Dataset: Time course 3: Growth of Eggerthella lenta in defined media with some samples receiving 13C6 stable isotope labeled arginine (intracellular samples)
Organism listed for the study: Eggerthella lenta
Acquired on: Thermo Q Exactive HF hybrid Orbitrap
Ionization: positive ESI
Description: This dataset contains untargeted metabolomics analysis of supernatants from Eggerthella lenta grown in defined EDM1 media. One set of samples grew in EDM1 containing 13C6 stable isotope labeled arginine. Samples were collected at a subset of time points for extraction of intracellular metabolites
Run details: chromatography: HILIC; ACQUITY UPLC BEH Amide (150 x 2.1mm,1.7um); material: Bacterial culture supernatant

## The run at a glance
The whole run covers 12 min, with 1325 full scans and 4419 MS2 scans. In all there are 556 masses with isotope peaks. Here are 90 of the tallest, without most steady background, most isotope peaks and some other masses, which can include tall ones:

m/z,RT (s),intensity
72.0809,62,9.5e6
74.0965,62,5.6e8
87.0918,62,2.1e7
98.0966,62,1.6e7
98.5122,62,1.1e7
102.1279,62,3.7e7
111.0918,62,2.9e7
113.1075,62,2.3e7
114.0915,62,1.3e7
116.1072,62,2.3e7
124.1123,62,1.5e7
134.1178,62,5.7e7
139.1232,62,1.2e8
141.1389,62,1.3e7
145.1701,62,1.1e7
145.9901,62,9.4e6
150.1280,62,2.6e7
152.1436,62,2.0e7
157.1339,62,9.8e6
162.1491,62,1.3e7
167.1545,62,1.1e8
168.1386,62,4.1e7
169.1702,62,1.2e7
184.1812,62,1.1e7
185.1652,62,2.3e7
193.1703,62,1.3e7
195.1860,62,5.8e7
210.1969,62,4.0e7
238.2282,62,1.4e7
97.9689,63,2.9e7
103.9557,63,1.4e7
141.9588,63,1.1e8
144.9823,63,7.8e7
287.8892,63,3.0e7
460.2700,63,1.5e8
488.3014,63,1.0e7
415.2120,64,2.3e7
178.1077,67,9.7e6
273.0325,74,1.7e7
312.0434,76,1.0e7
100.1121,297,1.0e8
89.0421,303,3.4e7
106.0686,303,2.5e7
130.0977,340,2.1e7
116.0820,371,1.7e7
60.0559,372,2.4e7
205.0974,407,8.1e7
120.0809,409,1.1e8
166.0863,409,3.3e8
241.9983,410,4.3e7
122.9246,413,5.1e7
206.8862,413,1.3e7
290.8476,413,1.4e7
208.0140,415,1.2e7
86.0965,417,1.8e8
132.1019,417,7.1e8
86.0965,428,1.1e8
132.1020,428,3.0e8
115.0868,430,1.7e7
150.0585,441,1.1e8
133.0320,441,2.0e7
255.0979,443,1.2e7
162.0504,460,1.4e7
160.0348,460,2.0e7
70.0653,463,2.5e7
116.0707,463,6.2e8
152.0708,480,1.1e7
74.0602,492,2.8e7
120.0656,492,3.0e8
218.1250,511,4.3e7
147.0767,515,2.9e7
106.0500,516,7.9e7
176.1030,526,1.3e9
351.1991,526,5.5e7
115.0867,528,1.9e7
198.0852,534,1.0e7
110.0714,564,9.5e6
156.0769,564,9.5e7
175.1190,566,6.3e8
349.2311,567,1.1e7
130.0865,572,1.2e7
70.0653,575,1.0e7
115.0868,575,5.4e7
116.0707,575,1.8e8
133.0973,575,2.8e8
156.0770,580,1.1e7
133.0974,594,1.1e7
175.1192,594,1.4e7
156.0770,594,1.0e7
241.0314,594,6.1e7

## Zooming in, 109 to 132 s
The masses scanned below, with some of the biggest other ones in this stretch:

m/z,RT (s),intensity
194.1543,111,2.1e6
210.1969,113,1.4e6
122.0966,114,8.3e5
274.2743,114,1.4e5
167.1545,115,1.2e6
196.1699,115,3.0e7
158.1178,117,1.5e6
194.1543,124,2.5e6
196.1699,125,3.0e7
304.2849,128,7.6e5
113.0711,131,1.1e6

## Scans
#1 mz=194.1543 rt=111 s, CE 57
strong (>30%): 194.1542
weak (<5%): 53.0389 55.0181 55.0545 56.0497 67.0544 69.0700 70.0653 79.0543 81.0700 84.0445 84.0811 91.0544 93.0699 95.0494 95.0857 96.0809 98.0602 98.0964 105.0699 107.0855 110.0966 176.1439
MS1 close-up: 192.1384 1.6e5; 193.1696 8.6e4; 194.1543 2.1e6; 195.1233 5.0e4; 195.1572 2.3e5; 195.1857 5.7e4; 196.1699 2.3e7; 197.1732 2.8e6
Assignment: Ion C12H20NO+, likely [M+H]+ of C12H19NO; structure open. Confidence 0.86.
Structure candidates for C12H19NO [M+H]+, most likely first:
1-azatricyclo[7.3.1.05,13]tridecan-2-one, O=C1CCC2CCCC3CCCN1C32 (15%)
4-methyl-9-azatricyclo[7.3.0.03,5]dodecan-8-one, CC1C2CCC(=O)N3CCCC3CC12 (6%)
C=CCC1CCCC(=O)N2CCCC12 (5%)
other (74%)

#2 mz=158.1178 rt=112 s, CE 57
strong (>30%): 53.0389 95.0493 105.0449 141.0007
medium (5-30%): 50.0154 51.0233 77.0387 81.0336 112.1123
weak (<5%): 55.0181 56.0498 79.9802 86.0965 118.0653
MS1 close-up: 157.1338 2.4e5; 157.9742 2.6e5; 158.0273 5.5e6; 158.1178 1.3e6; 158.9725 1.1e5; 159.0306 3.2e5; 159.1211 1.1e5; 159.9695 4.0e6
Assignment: Composition C8H16NO2+; not identified further. Confidence 0.98.

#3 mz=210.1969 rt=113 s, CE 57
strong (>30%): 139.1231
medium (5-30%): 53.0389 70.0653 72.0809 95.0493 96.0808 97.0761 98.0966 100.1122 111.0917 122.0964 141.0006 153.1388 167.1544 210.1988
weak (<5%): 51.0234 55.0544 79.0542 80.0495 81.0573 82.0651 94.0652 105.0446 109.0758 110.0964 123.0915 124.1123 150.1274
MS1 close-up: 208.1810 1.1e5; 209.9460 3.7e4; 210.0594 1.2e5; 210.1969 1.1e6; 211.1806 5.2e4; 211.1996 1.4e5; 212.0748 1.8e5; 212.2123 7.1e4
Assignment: Composition C12H24N3+; not identified further. Confidence 0.98.

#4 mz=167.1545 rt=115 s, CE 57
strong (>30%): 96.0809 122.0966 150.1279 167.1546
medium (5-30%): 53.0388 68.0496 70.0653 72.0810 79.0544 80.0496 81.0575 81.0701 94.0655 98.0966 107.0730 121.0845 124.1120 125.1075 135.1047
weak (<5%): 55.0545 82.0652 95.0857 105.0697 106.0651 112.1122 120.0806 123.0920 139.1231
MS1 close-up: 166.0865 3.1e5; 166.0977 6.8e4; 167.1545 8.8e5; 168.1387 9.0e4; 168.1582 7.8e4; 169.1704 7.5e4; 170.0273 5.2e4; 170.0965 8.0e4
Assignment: Composition C10H19N2+; not identified further. Confidence 0.99.

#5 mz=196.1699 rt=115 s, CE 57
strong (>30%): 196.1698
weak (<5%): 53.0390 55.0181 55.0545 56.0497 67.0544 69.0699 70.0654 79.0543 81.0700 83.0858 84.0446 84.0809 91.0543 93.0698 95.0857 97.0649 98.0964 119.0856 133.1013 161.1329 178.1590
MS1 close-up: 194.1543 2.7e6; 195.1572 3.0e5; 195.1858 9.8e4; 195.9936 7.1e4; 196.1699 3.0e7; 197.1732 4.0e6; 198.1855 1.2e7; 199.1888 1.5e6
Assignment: Ion C12H22NO+, likely [M+H]+ of C12H21NO; structure open. Confidence 0.74.
Structure candidates for C12H21NO [M+H]+, most likely first:
5-[(E)-oct-1-enyl]pyrrolidin-2-one, CCCCCCC=CC1CCC(=O)N1 (16%)
other (84%)

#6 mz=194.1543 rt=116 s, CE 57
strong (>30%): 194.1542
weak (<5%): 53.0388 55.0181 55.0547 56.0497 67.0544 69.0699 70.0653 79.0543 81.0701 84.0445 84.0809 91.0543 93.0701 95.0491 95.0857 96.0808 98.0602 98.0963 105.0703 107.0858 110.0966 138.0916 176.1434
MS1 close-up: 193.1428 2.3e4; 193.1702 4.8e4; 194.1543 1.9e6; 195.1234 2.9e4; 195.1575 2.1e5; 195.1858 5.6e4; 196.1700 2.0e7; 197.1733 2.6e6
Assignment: Ion C12H20NO+, likely [M+H]+ of C12H19NO; structure open. Confidence 0.86.
Structure candidates for C12H19NO [M+H]+, most likely first:
1-azatricyclo[7.3.1.05,13]tridecan-2-one, O=C1CCC2CCCC3CCCN1C32 (15%)
4-methyl-9-azatricyclo[7.3.0.03,5]dodecan-8-one, CC1C2CCC(=O)N3CCCC3CC12 (6%)
C=CCC1CCCC(=O)N2CCCC12 (5%)
other (74%)

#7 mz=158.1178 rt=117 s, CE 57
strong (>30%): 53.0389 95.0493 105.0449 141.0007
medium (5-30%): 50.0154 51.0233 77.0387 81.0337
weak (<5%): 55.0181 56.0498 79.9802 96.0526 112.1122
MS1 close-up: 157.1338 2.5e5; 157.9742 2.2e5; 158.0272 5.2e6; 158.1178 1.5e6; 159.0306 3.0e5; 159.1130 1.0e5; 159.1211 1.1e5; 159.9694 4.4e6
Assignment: Composition C8H16NO2+; not identified further. Confidence 0.98.

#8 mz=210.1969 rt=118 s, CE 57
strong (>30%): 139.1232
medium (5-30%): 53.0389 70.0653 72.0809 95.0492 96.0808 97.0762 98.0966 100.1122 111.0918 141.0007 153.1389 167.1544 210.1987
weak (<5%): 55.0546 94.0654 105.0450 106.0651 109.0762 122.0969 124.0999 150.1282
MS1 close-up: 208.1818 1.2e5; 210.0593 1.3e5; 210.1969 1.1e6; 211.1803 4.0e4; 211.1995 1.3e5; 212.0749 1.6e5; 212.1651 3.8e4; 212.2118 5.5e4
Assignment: Composition C12H24N3+; not identified further. Confidence 0.98.

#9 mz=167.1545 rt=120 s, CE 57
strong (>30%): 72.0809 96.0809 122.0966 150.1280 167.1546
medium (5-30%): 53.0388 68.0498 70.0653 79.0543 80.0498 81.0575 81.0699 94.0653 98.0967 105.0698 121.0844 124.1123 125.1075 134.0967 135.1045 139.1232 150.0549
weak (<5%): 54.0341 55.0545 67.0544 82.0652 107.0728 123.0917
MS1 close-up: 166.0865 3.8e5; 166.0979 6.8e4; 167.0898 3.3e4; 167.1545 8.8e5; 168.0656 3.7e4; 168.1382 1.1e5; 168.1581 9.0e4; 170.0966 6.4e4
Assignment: Composition C10H19N2+; not identified further. Confidence 0.99. Likely class: Organonitrogen compounds.

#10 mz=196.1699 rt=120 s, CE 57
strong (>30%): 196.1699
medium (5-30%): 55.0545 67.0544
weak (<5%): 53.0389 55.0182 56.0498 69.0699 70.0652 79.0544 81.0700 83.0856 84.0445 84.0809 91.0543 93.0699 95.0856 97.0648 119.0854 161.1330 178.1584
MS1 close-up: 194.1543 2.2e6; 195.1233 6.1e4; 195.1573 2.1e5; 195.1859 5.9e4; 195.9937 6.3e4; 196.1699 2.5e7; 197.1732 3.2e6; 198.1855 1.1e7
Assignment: Ion C12H22NO+, likely [M+H]+ of C12H21NO; structure open. Confidence 0.75.
Structure candidates for C12H21NO [M+H]+, most likely first:
5-[(E)-oct-1-enyl]pyrrolidin-2-one, CCCCCCC=CC1CCC(=O)N1 (16%)
other (84%)

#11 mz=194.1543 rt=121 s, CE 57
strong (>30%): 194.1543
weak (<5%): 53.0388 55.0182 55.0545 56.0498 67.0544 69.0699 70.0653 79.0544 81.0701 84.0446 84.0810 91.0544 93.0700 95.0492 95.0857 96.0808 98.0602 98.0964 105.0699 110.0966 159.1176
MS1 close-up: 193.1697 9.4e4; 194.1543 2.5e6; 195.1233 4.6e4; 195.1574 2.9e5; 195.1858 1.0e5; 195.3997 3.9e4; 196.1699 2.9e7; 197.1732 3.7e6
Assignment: Ion C12H20NO+, likely [M+H]+ of C12H19NO; structure open. Confidence 0.86.
Structure candidates for C12H19NO [M+H]+, most likely first:
1-azatricyclo[7.3.1.05,13]tridecan-2-one, O=C1CCC2CCCC3CCCN1C32 (15%)
4-methyl-9-azatricyclo[7.3.0.03,5]dodecan-8-one, CC1C2CCC(=O)N3CCCC3CC12 (6%)
C=CCC1CCCC(=O)N2CCCC12 (5%)
other (74%)

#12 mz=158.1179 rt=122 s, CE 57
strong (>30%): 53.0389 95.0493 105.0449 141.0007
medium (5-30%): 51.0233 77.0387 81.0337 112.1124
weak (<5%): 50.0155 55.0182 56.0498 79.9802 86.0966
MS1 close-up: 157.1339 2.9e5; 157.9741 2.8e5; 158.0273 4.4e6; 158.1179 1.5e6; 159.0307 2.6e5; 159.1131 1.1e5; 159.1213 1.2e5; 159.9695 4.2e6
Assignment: Composition C8H16NO2+; not identified further. Confidence 0.98.

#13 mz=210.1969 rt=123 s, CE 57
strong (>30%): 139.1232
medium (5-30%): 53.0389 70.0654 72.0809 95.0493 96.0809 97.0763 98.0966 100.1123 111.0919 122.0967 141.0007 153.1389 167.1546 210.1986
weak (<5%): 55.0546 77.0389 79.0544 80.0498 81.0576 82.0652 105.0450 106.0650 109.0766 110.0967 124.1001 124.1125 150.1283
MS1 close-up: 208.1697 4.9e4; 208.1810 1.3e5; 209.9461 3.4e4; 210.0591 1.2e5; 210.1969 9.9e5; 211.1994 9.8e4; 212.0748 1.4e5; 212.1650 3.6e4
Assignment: Composition C12H24N3+; not identified further. Confidence 0.98.

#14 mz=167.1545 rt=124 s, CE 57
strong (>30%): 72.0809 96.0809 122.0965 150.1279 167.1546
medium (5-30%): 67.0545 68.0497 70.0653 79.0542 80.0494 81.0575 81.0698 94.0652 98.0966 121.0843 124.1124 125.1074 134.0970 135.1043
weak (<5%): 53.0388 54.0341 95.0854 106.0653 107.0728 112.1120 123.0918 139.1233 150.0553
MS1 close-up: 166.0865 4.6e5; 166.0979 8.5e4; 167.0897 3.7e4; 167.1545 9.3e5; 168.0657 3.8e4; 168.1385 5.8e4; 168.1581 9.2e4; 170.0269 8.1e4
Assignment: Composition C10H19N2+; not identified further. Confidence 0.99. Likely class: Organonitrogen compounds.

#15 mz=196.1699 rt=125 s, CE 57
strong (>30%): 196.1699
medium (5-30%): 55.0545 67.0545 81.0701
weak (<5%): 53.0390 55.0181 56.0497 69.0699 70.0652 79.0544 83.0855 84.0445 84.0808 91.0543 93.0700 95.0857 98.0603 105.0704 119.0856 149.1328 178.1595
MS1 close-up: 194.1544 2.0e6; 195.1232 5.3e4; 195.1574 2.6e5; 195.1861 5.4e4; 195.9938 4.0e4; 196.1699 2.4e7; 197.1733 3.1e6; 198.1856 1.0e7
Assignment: Composition C12H22NO+; not identified further. Confidence 1.00.

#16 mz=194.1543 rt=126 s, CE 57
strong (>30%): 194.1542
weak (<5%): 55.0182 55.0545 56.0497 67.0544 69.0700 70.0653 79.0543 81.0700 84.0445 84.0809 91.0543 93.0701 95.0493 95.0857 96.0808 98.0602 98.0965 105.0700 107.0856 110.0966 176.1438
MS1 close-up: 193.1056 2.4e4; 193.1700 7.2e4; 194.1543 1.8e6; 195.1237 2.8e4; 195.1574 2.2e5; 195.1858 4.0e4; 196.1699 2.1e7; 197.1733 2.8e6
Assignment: Ion C12H20NO+, likely [M+H]+ of C12H19NO; structure open. Confidence 0.86.
Structure candidates for C12H19NO [M+H]+, most likely first:
1-azatricyclo[7.3.1.05,13]tridecan-2-one, O=C1CCC2CCCC3CCCN1C32 (15%)
4-methyl-9-azatricyclo[7.3.0.03,5]dodecan-8-one, CC1C2CCC(=O)N3CCCC3CC12 (6%)
C=CCC1CCCC(=O)N2CCCC12 (5%)
other (74%)

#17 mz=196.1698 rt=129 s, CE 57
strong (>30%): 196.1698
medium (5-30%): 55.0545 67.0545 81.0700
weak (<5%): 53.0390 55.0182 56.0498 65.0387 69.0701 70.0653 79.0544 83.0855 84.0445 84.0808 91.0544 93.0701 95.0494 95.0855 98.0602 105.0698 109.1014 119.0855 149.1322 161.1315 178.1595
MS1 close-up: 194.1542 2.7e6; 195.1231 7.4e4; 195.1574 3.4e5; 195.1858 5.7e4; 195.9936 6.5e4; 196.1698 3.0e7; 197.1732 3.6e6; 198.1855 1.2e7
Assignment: Ion C12H22NO+, likely [M+H]+ of C12H21NO; structure open. Confidence 0.74.
Structure candidates for C12H21NO [M+H]+, most likely first:
5-[(E)-oct-1-enyl]pyrrolidin-2-one, CCCCCCC=CC1CCC(=O)N1 (16%)
other (84%)

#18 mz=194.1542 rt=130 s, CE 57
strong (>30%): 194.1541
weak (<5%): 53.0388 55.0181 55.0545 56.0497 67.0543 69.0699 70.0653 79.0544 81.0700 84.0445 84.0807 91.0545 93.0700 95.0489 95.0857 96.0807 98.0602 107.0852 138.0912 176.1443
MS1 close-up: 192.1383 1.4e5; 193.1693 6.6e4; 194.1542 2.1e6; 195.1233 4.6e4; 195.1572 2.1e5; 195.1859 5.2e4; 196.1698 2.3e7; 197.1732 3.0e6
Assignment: Ion C12H20NO+, likely [M+H]+ of C12H19NO; structure open. Confidence 0.86.
Structure candidates for C12H19NO [M+H]+, most likely first:
1-azatricyclo[7.3.1.05,13]tridecan-2-one, O=C1CCC2CCCC3CCCN1C32 (15%)
4-methyl-9-azatricyclo[7.3.0.03,5]dodecan-8-one, CC1C2CCC(=O)N3CCCC3CC12 (6%)
C=CCC1CCCC(=O)N2CCCC12 (5%)
other (74%)

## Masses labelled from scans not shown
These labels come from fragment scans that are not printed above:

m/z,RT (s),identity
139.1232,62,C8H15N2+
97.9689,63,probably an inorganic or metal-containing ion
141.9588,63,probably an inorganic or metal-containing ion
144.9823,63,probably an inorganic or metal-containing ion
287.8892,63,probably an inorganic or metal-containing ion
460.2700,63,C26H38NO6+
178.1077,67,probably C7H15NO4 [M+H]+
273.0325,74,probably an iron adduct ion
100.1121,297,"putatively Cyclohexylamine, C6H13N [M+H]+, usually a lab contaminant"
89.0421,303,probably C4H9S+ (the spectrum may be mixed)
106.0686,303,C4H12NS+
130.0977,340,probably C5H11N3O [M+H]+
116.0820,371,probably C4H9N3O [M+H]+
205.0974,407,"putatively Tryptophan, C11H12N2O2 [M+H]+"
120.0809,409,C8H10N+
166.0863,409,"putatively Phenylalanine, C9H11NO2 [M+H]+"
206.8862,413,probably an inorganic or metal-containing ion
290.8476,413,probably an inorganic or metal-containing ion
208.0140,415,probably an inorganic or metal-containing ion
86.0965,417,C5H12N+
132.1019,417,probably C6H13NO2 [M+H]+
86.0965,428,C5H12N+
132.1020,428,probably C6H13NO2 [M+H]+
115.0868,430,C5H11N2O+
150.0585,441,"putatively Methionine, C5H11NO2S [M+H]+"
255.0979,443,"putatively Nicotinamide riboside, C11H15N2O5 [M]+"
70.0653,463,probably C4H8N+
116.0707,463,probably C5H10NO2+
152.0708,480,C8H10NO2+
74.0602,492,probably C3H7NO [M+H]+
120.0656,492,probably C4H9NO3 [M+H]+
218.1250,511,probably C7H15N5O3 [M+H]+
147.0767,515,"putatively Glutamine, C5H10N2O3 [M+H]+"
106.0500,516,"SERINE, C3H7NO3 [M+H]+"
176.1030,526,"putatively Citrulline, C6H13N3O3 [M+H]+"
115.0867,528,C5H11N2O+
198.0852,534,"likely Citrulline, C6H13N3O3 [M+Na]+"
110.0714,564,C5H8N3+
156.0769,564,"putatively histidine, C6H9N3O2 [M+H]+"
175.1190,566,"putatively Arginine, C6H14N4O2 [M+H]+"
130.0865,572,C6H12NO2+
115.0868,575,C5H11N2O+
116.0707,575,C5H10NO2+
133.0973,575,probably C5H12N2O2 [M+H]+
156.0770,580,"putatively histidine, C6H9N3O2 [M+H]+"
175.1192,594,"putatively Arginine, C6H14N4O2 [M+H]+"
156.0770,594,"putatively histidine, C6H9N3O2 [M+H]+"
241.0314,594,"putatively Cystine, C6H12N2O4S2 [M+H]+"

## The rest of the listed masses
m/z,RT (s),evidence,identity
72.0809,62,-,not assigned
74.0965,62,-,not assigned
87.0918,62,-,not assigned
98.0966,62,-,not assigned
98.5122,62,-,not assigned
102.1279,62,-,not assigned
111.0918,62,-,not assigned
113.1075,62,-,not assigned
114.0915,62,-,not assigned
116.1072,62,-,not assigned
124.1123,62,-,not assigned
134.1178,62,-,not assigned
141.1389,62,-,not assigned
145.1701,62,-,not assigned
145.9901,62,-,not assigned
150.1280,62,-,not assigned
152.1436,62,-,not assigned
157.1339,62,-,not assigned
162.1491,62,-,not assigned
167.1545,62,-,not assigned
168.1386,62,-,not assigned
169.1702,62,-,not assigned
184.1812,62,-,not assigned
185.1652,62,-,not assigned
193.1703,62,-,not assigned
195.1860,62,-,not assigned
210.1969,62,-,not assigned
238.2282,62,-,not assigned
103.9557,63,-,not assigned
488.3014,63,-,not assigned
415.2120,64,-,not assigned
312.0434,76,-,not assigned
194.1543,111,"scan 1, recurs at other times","probably C12H19NO [M+H]+ (perhaps background, or a peak's tail)"
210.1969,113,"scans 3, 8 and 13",C12H24N3+
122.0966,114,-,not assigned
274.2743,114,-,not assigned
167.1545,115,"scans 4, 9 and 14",C10H19N2+
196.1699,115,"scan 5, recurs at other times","probably C12H21NO [M+H]+ (perhaps background, or a peak's tail)"
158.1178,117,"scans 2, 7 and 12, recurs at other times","C8H16NO2+ (perhaps background, or a peak's tail)"
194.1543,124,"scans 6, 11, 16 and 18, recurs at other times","probably C12H19NO [M+H]+ (perhaps background, or a peak's tail)"
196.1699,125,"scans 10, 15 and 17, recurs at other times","probably C12H21NO [M+H]+ (perhaps background, or a peak's tail)"
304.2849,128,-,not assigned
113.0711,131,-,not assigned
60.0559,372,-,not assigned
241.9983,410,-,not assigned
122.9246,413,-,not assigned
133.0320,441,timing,probably [M+H-NH3]+ of the molecule that gives 150.0585 (putatively Methionine)
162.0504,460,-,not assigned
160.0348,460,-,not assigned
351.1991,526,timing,probably [2M+H]+ of the molecule that gives 176.1030 (putatively Citrulline)
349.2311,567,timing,probably [2M+H]+ of the molecule that gives 175.1190 (putatively Arginine)
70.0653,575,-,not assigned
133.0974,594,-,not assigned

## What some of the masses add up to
- At 441 s, 2 masses probably come from one molecule, putatively Methionine (C5H11NO2S): 150.0585 [M+H]+ and 133.0320 [M+H-NH3]+.
- At 526 s, 2 masses probably come from one molecule, putatively Citrulline (C6H13N3O3): 176.1030 [M+H]+ and 351.1991 [2M+H]+.
- At 566 s, 2 masses probably come from one molecule, putatively Arginine (C6H14N4O2): 175.1190 [M+H]+ and 349.2311 [2M+H]+.